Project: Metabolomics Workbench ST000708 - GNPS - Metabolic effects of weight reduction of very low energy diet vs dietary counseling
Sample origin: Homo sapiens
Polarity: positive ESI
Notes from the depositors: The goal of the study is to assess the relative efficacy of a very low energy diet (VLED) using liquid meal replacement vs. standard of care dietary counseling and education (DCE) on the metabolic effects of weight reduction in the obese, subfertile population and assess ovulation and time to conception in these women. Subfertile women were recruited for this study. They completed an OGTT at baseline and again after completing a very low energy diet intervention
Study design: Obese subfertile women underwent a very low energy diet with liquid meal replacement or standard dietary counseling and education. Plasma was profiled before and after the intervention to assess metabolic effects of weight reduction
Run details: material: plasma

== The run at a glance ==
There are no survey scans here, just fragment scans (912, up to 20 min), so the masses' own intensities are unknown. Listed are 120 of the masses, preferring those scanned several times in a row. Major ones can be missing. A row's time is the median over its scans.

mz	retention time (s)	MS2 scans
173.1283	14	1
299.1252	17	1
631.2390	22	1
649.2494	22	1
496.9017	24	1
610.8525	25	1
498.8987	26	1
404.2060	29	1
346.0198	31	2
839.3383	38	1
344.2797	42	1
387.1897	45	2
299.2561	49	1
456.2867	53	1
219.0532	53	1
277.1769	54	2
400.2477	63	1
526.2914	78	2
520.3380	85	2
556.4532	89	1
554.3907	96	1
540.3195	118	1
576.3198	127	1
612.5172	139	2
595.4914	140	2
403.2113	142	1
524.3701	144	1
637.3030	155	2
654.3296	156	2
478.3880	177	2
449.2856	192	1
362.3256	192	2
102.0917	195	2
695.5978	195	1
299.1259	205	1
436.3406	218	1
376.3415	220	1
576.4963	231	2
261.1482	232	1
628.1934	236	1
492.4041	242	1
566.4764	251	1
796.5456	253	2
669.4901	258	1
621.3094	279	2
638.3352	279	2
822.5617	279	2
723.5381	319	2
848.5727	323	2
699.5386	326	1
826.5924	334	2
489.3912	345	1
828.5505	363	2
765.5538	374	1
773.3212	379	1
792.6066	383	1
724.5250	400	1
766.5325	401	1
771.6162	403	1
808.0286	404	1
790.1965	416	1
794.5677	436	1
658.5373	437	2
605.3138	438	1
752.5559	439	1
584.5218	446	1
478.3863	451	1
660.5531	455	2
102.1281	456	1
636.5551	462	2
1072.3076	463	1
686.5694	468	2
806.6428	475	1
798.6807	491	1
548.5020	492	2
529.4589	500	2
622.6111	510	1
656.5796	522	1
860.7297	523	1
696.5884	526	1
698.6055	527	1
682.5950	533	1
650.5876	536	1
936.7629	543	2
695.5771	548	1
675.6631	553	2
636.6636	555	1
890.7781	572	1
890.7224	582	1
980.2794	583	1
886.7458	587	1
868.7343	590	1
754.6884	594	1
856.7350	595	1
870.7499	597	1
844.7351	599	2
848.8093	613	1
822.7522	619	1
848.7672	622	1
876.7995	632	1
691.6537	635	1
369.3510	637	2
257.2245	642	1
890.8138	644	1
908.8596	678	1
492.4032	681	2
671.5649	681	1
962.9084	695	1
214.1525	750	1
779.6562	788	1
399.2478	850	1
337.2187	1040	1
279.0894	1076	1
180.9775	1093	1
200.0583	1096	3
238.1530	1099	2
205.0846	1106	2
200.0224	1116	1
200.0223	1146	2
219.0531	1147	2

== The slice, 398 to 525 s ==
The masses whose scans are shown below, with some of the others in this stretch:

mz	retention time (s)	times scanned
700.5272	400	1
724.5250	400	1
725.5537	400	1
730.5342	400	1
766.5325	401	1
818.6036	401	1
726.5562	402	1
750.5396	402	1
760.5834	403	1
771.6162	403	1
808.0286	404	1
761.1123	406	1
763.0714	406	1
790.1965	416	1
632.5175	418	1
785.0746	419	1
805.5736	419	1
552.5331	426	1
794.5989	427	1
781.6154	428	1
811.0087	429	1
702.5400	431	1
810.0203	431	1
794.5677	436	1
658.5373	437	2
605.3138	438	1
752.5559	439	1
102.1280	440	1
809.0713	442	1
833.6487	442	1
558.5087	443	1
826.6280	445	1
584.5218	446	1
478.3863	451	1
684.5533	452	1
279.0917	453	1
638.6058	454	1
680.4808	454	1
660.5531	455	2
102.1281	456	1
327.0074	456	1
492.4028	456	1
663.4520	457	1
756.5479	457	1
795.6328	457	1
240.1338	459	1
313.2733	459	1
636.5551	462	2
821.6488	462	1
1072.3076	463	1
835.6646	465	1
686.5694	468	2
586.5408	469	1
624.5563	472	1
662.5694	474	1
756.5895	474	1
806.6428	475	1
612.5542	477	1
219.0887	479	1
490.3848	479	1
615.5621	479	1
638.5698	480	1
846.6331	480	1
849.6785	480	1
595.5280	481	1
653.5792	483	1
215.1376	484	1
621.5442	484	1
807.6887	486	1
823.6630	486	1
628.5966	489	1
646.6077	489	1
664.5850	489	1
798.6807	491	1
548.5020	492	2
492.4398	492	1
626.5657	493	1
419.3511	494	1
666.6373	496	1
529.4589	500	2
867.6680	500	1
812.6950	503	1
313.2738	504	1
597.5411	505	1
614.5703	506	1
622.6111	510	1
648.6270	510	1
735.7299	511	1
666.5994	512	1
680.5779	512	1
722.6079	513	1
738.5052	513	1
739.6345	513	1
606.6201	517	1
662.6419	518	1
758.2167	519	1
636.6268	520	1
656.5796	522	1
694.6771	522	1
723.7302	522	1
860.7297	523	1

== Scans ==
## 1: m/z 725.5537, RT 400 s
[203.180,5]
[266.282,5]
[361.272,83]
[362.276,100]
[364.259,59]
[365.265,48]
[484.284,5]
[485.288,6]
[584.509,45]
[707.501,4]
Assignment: Candidate ion formulas, none certain: C41H78N2O6P+ 0.10.

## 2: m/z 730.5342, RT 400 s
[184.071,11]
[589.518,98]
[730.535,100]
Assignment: Best ion formula, uncertain: C40H77NO8P+. Class: Glycerophospholipids.
Peak assignments: 589.518 C38H69O4+ loss of C2H8NO4P; 730.535 C40H77NO8P+ precursor

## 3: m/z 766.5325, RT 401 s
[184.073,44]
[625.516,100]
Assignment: The ion is C43H77NO8P+.

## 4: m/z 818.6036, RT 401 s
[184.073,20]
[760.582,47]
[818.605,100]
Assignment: Best ion formula, uncertain: C48H85NO7P+. A better scan would help confirm this.

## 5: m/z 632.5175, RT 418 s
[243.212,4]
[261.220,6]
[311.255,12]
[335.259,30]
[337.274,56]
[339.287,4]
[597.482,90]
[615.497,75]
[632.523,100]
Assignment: The ion is C39H70NO5+. Class: Glycerolipids.
Peak assignments: 243.212 C18H27+; 261.220 C18H29O+; 335.259 C24H33N+•; 337.274 C21H37O3+; 339.287 C21H39O3+; 615.497 C39H67O5+ loss of NH3; 632.523 C39H70NO5+ precursor

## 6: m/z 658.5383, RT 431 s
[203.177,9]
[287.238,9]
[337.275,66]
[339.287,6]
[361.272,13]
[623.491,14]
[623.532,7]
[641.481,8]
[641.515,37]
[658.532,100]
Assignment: No annotation.

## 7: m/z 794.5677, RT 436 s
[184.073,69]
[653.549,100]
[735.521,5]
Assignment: The ion is C45H81NO8P+. Class: Glycerophospholipids.
Peak assignments: 184.073 C5H15NO4P+; 653.549 C43H73O4+ loss of C2H8NO4P

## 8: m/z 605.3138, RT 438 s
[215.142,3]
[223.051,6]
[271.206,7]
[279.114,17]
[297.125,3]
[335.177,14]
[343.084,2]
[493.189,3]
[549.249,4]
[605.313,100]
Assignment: Level 3: C33H50O6P2 | [M+H]+ | Bis (2,4-di-tert-butylphenyl) pentaerythritol diphosphite or isomer | c1c(C(C)(C)C)ccc(OP2OCC3(CO2)COP(Oc2ccc(C(C)(C)C)cc2C(C)(C)C)OC3)c1C(C)(C)C.
Peak assignments: 215.142 C15H19O+; 223.051 C11H12O3P+; 271.206 C19H27O+; 279.114 C15H20O3P+; 335.177 C19H28O3P+; 605.313 C33H51O6P2+ precursor

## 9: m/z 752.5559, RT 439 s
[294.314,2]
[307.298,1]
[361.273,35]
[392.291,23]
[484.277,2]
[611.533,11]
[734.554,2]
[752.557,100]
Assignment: [M+H]+ of PE O-38:5, C43H78NO7P.
Peak assignments: 294.314 C20H40N+; 307.298 C21H39O+; 361.273 C23H37O3+; 392.291 C20H43NO4P+; 752.557 C43H79NO7P+ precursor

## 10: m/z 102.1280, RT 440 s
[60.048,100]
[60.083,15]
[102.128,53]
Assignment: Best ion formula, uncertain: C6H16N+. Much of the strong signal is not assigned to this ion.

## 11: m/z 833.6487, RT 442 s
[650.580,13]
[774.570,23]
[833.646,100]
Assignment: Best ion formula, uncertain: C47H91N2NaO6P+. A better scan would help confirm this.

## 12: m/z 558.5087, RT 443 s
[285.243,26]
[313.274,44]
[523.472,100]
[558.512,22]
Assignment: diacylglycerol; DG 14:0_16:0; C33H64O5; [M+NH4]+.
Peak assignments: 285.243 C17H33O3+; 313.274 C19H37O3+; 523.472 C33H63O4+ loss of H2O + NH3; 558.512 C33H68NO5+ precursor

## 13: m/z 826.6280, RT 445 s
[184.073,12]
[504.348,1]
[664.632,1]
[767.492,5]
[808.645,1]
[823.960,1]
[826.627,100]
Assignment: The ion is C47H89NO8P+. Class: Glycerophospholipids.
Peak assignments: 184.073 C5H15NO4P+; 826.627 C47H89NO8P+ precursor

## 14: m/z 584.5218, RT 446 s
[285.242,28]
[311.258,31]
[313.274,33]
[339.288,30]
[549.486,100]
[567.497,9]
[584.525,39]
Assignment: Level 3: DG 32:1 | C35H66O5 | [M+NH4]+. Sum composition; the individual chains are not resolved.
Peak assignments: 285.242 C17H33O3+; 311.258 C19H35O3+; 313.274 C19H37O3+; 339.288 C21H39O3+; 549.486 C35H65O4+ loss of H2O + NH3; 567.497 C35H67O5+ loss of NH3; 584.525 C35H70NO5+ precursor

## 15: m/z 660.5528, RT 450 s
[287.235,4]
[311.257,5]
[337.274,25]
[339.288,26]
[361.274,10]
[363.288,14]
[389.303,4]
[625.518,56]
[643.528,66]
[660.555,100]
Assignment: [M+NH4]+ of DG 38:5, C41H70O5 (rule-based lipid annotation).
Peak assignments: 287.235 C20H31O+; 311.257 C19H35O3+; 337.274 C21H37O3+; 339.288 C21H39O3+; 361.274 C23H37O3+; 363.288 C23H39O3+; 389.303 C25H41O3+; 625.518 C41H69O4+ loss of H2O + NH3; 643.528 C41H71O5+ loss of NH3; 660.555 C41H74NO5+ precursor

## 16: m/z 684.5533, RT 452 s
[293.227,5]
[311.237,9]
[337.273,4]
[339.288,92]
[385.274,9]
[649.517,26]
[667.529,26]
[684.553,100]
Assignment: Lipid: DG 18:1_22:6 (C43H70O5, [M+NH4]+). Double-bond positions are not determined.
Peak assignments: 293.227 C22H29+; 311.237 C22H31O+; 337.273 C21H37O3+; 339.288 C21H39O3+; 385.274 C25H37O3+; 649.517 C43H69O4+ loss of H2O + NH3; 667.529 C43H71O5+ loss of NH3; 684.553 C43H74NO5+ precursor

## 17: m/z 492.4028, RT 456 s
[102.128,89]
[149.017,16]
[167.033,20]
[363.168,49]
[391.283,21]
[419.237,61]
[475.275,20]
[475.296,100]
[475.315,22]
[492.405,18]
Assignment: Best ion formula, uncertain: C30H54NO4+. This spectrum alone may not be enough to confirm it. Much of the strong signal is not assigned to this ion.

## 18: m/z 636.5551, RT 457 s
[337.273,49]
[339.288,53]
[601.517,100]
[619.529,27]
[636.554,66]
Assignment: diacylglycerol; DG 18:1_18:2; C39H70O5; [M+NH4]+.
Peak assignments: 337.273 C21H37O3+; 339.288 C21H39O3+; 601.517 C39H69O4+ loss of H2O + NH3; 619.529 C39H71O5+ loss of NH3; 636.554 C39H74NO5+ precursor

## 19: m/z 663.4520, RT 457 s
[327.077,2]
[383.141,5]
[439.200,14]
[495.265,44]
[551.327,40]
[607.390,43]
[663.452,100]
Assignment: Putatively Tris(2,4-di-tert-butylphenyl)phosphate (C42H63O4P, [M+H]+): c1c(C(C)(C)C)ccc(OP(=O)(Oc2ccc(C(C)(C)C)cc2C(C)(C)C)Oc2ccc(C(C)(C)C)cc2C(C)(C)C)c1C(C)(C)C. (Organic acids and derivatives / Organic phosphoric acids and derivatives).
Peak assignments: 383.141 C22H24O4P+; 439.200 C26H32O4P+; 495.265 C30H40O4P+ loss of C12H24; 551.327 C34H48O4P+ loss of C8H16; 607.390 C38H56O4P+ loss of C4H8; 663.452 C42H64O4P+ precursor

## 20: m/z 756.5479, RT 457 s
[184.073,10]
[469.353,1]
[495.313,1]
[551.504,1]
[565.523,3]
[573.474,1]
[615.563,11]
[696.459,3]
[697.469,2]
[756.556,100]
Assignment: Level 3: PC 34:3 | C42H78NO8P | [M+H]+.
Peak assignments: 184.073 C5H15NO4P+; 565.523 C39H67NO+•; 756.556 C42H79NO8P+ precursor

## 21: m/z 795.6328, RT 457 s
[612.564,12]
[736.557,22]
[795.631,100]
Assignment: Likely formula C44H89N2O6P ([M+Na]+, ion C44H89N2NaO6P+). Class: Sphingolipids.
Peak assignments: 736.557 C41H80NNaO6P+ loss of C3H9N; 795.631 C44H89N2NaO6P+ precursor

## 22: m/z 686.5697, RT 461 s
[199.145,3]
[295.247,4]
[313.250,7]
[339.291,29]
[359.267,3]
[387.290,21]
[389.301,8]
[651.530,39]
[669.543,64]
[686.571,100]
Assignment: The ion is C43H76NO5+. Class: Glycerolipids.
Peak assignments: 313.250 C22H33O+; 339.291 C24H37N+•; 387.290 C25H39O3+; 651.530 C43H71O4+ loss of H2O + NH3; 669.543 C43H73O5+ loss of NH3; 686.571 C43H76NO5+ precursor

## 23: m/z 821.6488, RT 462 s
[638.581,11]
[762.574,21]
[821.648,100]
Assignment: Likely formula C46H91N2O6P ([M+Na]+, ion C46H91N2NaO6P+). Class: Sphingolipids.
Peak assignments: 762.574 C43H82NNaO6P+ loss of C3H9N; 821.648 C46H91N2NaO6P+ precursor

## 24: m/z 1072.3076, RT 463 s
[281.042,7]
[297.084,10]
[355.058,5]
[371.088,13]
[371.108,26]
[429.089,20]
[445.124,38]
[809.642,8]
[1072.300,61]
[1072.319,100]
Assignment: Reads as siloxane background ion. A better scan would help confirm this.

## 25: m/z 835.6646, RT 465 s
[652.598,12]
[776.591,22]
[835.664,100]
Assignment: [M+Na]+ of SM 42:2;O2, C47H93N2O6P.
Peak assignments: 776.591 C44H84NNaO6P+ loss of C3H9N; 835.664 C47H93N2NaO6P+ precursor

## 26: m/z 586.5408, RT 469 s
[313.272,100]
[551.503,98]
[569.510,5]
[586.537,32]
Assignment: DG 16:0_16:0, C35H68O5, [M+NH4]+; diacylglycerol by its class-specific fragments.
Peak assignments: 313.272 C19H37O3+; 551.503 C35H67O4+ loss of H2O + NH3; 569.510 C35H69O5+ loss of NH3; 586.537 C35H72NO5+ precursor

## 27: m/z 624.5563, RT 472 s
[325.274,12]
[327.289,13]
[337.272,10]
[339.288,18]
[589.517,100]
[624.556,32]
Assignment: Likely formula C38H70O5 ([M+NH4]+, ion C38H74NO5+). Class: Glycerolipids.
Peak assignments: 325.274 C20H37O3+; 327.289 C20H39O3+; 337.272 C21H37O3+; 339.288 C21H39O3+; 589.517 C38H69O4+ loss of H2O + NH3; 624.556 C38H74NO5+ precursor

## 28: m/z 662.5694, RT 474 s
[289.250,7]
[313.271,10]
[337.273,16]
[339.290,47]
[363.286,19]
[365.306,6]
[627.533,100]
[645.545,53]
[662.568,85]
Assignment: Level 3: DG 38:4 | C41H72O5 | [M+NH4]+. Sum composition; the individual chains are not resolved.
Peak assignments: 337.273 C21H37O3+; 339.290 C21H39O3+; 363.286 C23H39O3+; 365.306 C23H41O3+; 627.533 C41H71O4+ loss of H2O + NH3; 645.545 C41H73O5+ loss of NH3; 662.568 C41H76NO5+ precursor

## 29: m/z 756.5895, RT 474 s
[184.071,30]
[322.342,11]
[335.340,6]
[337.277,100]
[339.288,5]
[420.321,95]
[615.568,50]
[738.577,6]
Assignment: The ion is C43H83NO7P+. Class: Glycerophospholipids.
Peak assignments: 337.277 C24H35N+•; 339.288 C21H39O3+; 420.321 C22H47NO4P+; 615.568 C41H75O3+ loss of C2H8NO4P; 738.577 C43H81NO6P+ loss of H2O

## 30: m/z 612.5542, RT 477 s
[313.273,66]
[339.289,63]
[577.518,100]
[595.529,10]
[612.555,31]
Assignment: Level 3: DG 16:0_18:1 | C37H70O5 | [M+NH4]+.
Peak assignments: 313.273 C19H37O3+; 339.289 C21H39O3+; 577.518 C37H69O4+ loss of H2O + NH3; 595.529 C37H71O5+ loss of NH3; 612.555 C37H74NO5+ precursor

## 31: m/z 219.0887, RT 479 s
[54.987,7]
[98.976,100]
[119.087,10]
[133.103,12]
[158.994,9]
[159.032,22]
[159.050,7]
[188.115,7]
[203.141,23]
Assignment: Reads as metal adduct ion.

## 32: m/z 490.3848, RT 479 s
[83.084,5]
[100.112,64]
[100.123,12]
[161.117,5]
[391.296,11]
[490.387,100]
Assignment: Small ions: 161.117 C8H17O3+, 100.112 C6H14N+.

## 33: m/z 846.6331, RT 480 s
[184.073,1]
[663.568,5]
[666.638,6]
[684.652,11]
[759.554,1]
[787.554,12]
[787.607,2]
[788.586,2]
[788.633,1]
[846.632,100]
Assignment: Best ion formula, uncertain: C48H90NNaO7P+. Class: Glycerophospholipids.
Peak assignments: 666.638 C42H84NO4+ loss of C6H6NaO3P; 788.586 C45H84NNaO6P+ loss of C3H6O; 846.632 C48H90NNaO7P+ precursor

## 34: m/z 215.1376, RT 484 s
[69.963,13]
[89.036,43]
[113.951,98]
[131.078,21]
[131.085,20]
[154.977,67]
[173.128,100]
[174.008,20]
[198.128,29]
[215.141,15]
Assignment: Precursor loses C2H2O to 173.128.

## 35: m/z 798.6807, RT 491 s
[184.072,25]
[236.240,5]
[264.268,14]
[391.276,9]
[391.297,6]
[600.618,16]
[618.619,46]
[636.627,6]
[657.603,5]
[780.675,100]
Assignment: The ion is C47H92NO8+. Class: Sphingolipids.
Peak assignments: 264.268 C18H34N+; 391.297 C28H39O+; 618.619 C41H80NO2+ loss of C6H12O6; 636.627 C41H82NO3+ loss of C6H10O5; 657.603 C40H81O6+ loss of C7H11NO2

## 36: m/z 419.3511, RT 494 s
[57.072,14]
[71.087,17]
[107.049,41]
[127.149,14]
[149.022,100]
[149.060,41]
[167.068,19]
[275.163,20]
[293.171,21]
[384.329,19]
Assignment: Best ion formula, uncertain: C27H47O3+. May be an in-source fragment.

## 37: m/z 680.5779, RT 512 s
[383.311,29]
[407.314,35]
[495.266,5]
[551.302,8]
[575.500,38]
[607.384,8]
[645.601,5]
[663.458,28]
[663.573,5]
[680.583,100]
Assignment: Best ion formula, uncertain: C41H78NO6+. A better scan would help confirm this.

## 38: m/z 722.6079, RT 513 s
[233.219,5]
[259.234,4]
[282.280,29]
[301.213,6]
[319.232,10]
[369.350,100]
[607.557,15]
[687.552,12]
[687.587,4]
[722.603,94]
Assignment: Best ion formula, uncertain: C47H80NO4+. A better scan would help confirm this.
Peak assignments: 282.280 C18H36NO+; 369.350 C27H45+; 722.603 C47H80NO4+ precursor

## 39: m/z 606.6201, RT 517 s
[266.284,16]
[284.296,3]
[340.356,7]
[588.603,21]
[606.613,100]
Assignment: The ion is C40H80NO2+. Class: Sphingolipids.
Peak assignments: 266.284 C18H36N+; 284.296 C18H38NO+; 340.356 C22H46NO+; 606.613 C40H80NO2+ precursor
Possible structures for C40H79NO2 [M+H]+ (probability): 43% N-[(E,2S,3R)-3-hydroxyoctadec-4-en-2-yl]docosanamide, CCCCCCCCCCCCCC=CC(O)C(C)NC(=O)CCCCCCCCCCCCCCCCCCCCC; 3% CCCCCCCCCCCCCC=CC(O)CCNC(=O)CCCCCCCCCCCCCCCCCCCCC (in silico); 3% CCCCCCCCCCCCCC=CCC(CO)NC(=O)CCCCCCCCCCCCCCCCCCCCC (in silico); 51% not listed

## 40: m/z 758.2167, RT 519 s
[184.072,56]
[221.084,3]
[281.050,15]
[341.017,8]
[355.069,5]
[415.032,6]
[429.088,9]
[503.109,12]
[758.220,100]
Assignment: Reads as siloxane background ion.

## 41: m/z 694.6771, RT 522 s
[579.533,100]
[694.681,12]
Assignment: Reads as inorganic or metal-containing ion. A better scan would help confirm this.

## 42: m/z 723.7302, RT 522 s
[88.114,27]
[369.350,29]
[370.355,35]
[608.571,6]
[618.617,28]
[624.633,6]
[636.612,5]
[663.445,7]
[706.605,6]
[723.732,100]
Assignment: Candidate ion formulas, none certain: C46H95N2O3+ 0.15.

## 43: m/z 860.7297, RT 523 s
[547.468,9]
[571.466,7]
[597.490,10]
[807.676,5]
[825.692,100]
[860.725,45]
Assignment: Likely formula C53H94O7 ([M+NH4]+, ion C53H98NO7+). Class: Glycerolipids.
Peak assignments: 547.468 C35H63O4+; 825.692 C53H93O6+ loss of H2O + NH3; 860.725 C53H98NO7+ precursor

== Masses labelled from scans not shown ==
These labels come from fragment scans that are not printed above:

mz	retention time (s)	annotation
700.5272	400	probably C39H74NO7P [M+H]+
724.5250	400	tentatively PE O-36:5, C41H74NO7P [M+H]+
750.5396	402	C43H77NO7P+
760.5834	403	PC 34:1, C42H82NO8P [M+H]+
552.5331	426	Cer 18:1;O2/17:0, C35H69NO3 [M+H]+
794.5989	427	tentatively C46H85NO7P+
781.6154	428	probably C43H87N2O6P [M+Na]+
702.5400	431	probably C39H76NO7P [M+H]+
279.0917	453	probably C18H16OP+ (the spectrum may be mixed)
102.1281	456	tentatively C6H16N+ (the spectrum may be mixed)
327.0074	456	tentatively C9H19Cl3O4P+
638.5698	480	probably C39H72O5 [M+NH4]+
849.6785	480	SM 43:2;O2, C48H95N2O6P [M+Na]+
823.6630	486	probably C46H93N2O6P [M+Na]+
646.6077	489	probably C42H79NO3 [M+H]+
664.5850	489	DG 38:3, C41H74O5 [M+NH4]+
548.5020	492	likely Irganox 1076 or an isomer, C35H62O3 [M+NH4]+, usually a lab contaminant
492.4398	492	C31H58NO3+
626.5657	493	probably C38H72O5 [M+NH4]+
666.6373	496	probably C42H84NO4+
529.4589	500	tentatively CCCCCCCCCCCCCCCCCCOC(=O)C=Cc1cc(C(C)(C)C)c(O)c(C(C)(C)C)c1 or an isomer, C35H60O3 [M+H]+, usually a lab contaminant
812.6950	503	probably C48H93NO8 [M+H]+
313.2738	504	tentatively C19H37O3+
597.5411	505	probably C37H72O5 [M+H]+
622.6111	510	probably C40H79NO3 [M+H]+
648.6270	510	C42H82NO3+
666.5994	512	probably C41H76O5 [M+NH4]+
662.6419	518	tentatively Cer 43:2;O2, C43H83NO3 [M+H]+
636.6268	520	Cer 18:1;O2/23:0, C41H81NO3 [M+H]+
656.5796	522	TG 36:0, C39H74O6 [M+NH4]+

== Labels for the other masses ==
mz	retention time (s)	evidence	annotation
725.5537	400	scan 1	not assigned
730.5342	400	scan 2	tentatively C40H77NO8P+
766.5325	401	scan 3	probably C43H77NO8P+
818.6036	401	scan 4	tentatively C48H85NO7P+
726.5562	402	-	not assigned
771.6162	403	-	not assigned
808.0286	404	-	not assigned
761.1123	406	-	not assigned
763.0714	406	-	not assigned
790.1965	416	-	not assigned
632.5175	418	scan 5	C39H70NO5+
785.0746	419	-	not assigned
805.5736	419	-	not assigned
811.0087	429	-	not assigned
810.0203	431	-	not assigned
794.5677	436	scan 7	C45H81NO8P+
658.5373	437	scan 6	not assigned
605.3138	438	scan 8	tentatively Bis (2,4-di-tert-butylphenyl) pentaerythritol diphosphite or an isomer, C33H50O6P2 [M+H]+, usually a lab contaminant
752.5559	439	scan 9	PE O-38:5, C43H78NO7P [M+H]+
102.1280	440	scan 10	tentatively C6H16N+ (the spectrum may be mixed)
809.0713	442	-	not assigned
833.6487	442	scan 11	tentatively C47H91N2NaO6P+
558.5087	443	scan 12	DG 14:0_16:0, C33H64O5 [M+NH4]+
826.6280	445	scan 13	C47H89NO8P+
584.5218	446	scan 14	DG 32:1, C35H66O5 [M+NH4]+
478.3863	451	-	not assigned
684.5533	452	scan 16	DG 18:1_22:6, C43H70O5 [M+NH4]+
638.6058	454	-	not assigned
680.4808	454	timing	probably [M+NH4]+ of the molecule that gives 663.4520 (putatively Tris(2,4-di-tert-butylphenyl)phosphate), usually a lab contaminant
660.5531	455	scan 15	DG 38:5, C41H70O5 [M+NH4]+
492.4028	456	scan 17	tentatively C30H54NO4+ (the spectrum may be mixed)
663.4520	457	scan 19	putatively Tris(2,4-di-tert-butylphenyl)phosphate, C42H63O4P [M+H]+, usually a lab contaminant
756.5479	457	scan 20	PC 34:3, C42H78NO8P [M+H]+
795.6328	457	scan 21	probably C44H89N2O6P [M+Na]+
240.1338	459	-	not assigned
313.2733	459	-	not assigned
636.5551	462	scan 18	DG 18:1_18:2, C39H70O5 [M+NH4]+
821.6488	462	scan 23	probably C46H91N2O6P [M+Na]+
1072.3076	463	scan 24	probably a siloxane background ion
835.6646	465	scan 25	SM 42:2;O2, C47H93N2O6P [M+Na]+
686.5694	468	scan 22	C43H76NO5+
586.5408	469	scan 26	DG 16:0_16:0, C35H68O5 [M+NH4]+
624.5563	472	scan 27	probably C38H70O5 [M+NH4]+
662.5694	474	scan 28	DG 38:4, C41H72O5 [M+NH4]+
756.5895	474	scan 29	C43H83NO7P+
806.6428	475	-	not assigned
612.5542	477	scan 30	DG 16:0_18:1, C37H70O5 [M+NH4]+
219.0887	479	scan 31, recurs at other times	probably a metal adduct ion (perhaps background, or a peak's tail)
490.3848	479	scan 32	not assigned
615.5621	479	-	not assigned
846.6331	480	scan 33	tentatively C48H90NNaO7P+
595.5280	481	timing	probably [M+H]+ of the molecule that gives 612.5542 (DG 16:0_18:1)
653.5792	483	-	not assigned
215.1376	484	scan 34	not assigned
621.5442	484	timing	probably [M+H]+ of the molecule that gives 638.5698 (C39H72O5)
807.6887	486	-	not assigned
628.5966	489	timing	probably [M+H-H2O]+ of the molecule that gives 646.6077 (C42H79NO3)
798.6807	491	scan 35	C47H92NO8+
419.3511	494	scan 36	tentatively C27H47O3+
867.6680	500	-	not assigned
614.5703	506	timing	probably [M+NH4]+ of the molecule that gives 597.5411 (C37H72O5)
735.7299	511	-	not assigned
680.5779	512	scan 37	tentatively C41H78NO6+
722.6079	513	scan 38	tentatively C47H80NO4+
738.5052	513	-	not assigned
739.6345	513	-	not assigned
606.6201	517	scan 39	C40H80NO2+
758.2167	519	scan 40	probably a siloxane background ion
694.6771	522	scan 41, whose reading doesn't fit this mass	not assigned
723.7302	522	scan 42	not assigned
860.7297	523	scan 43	probably C53H94O7 [M+NH4]+

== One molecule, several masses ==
- At 457 s, 2 masses probably come from one molecule, putatively Tris(2,4-di-tert-butylphenyl)phosphate (C42H63O4P), usually a lab contaminant: 663.4520 [M+H]+ and 680.4808 [M+NH4]+.
- At 477 s, 2 masses probably come from one molecule, DG 16:0_18:1 (C37H70O5): 612.5542 [M+NH4]+ and 595.5280 [M+H]+.
- At 480 s, 2 masses probably come from one molecule, C39H72O5: 638.5698 [M+NH4]+ and 621.5442 [M+H]+.
- At 489 s, 2 masses probably come from one molecule, C42H79NO3: 646.6077 [M+H]+ and 628.5966 [M+H-H2O]+.
- At 505 s, 2 masses probably come from one molecule, C37H72O5: 597.5411 [M+H]+ and 614.5703 [M+NH4]+.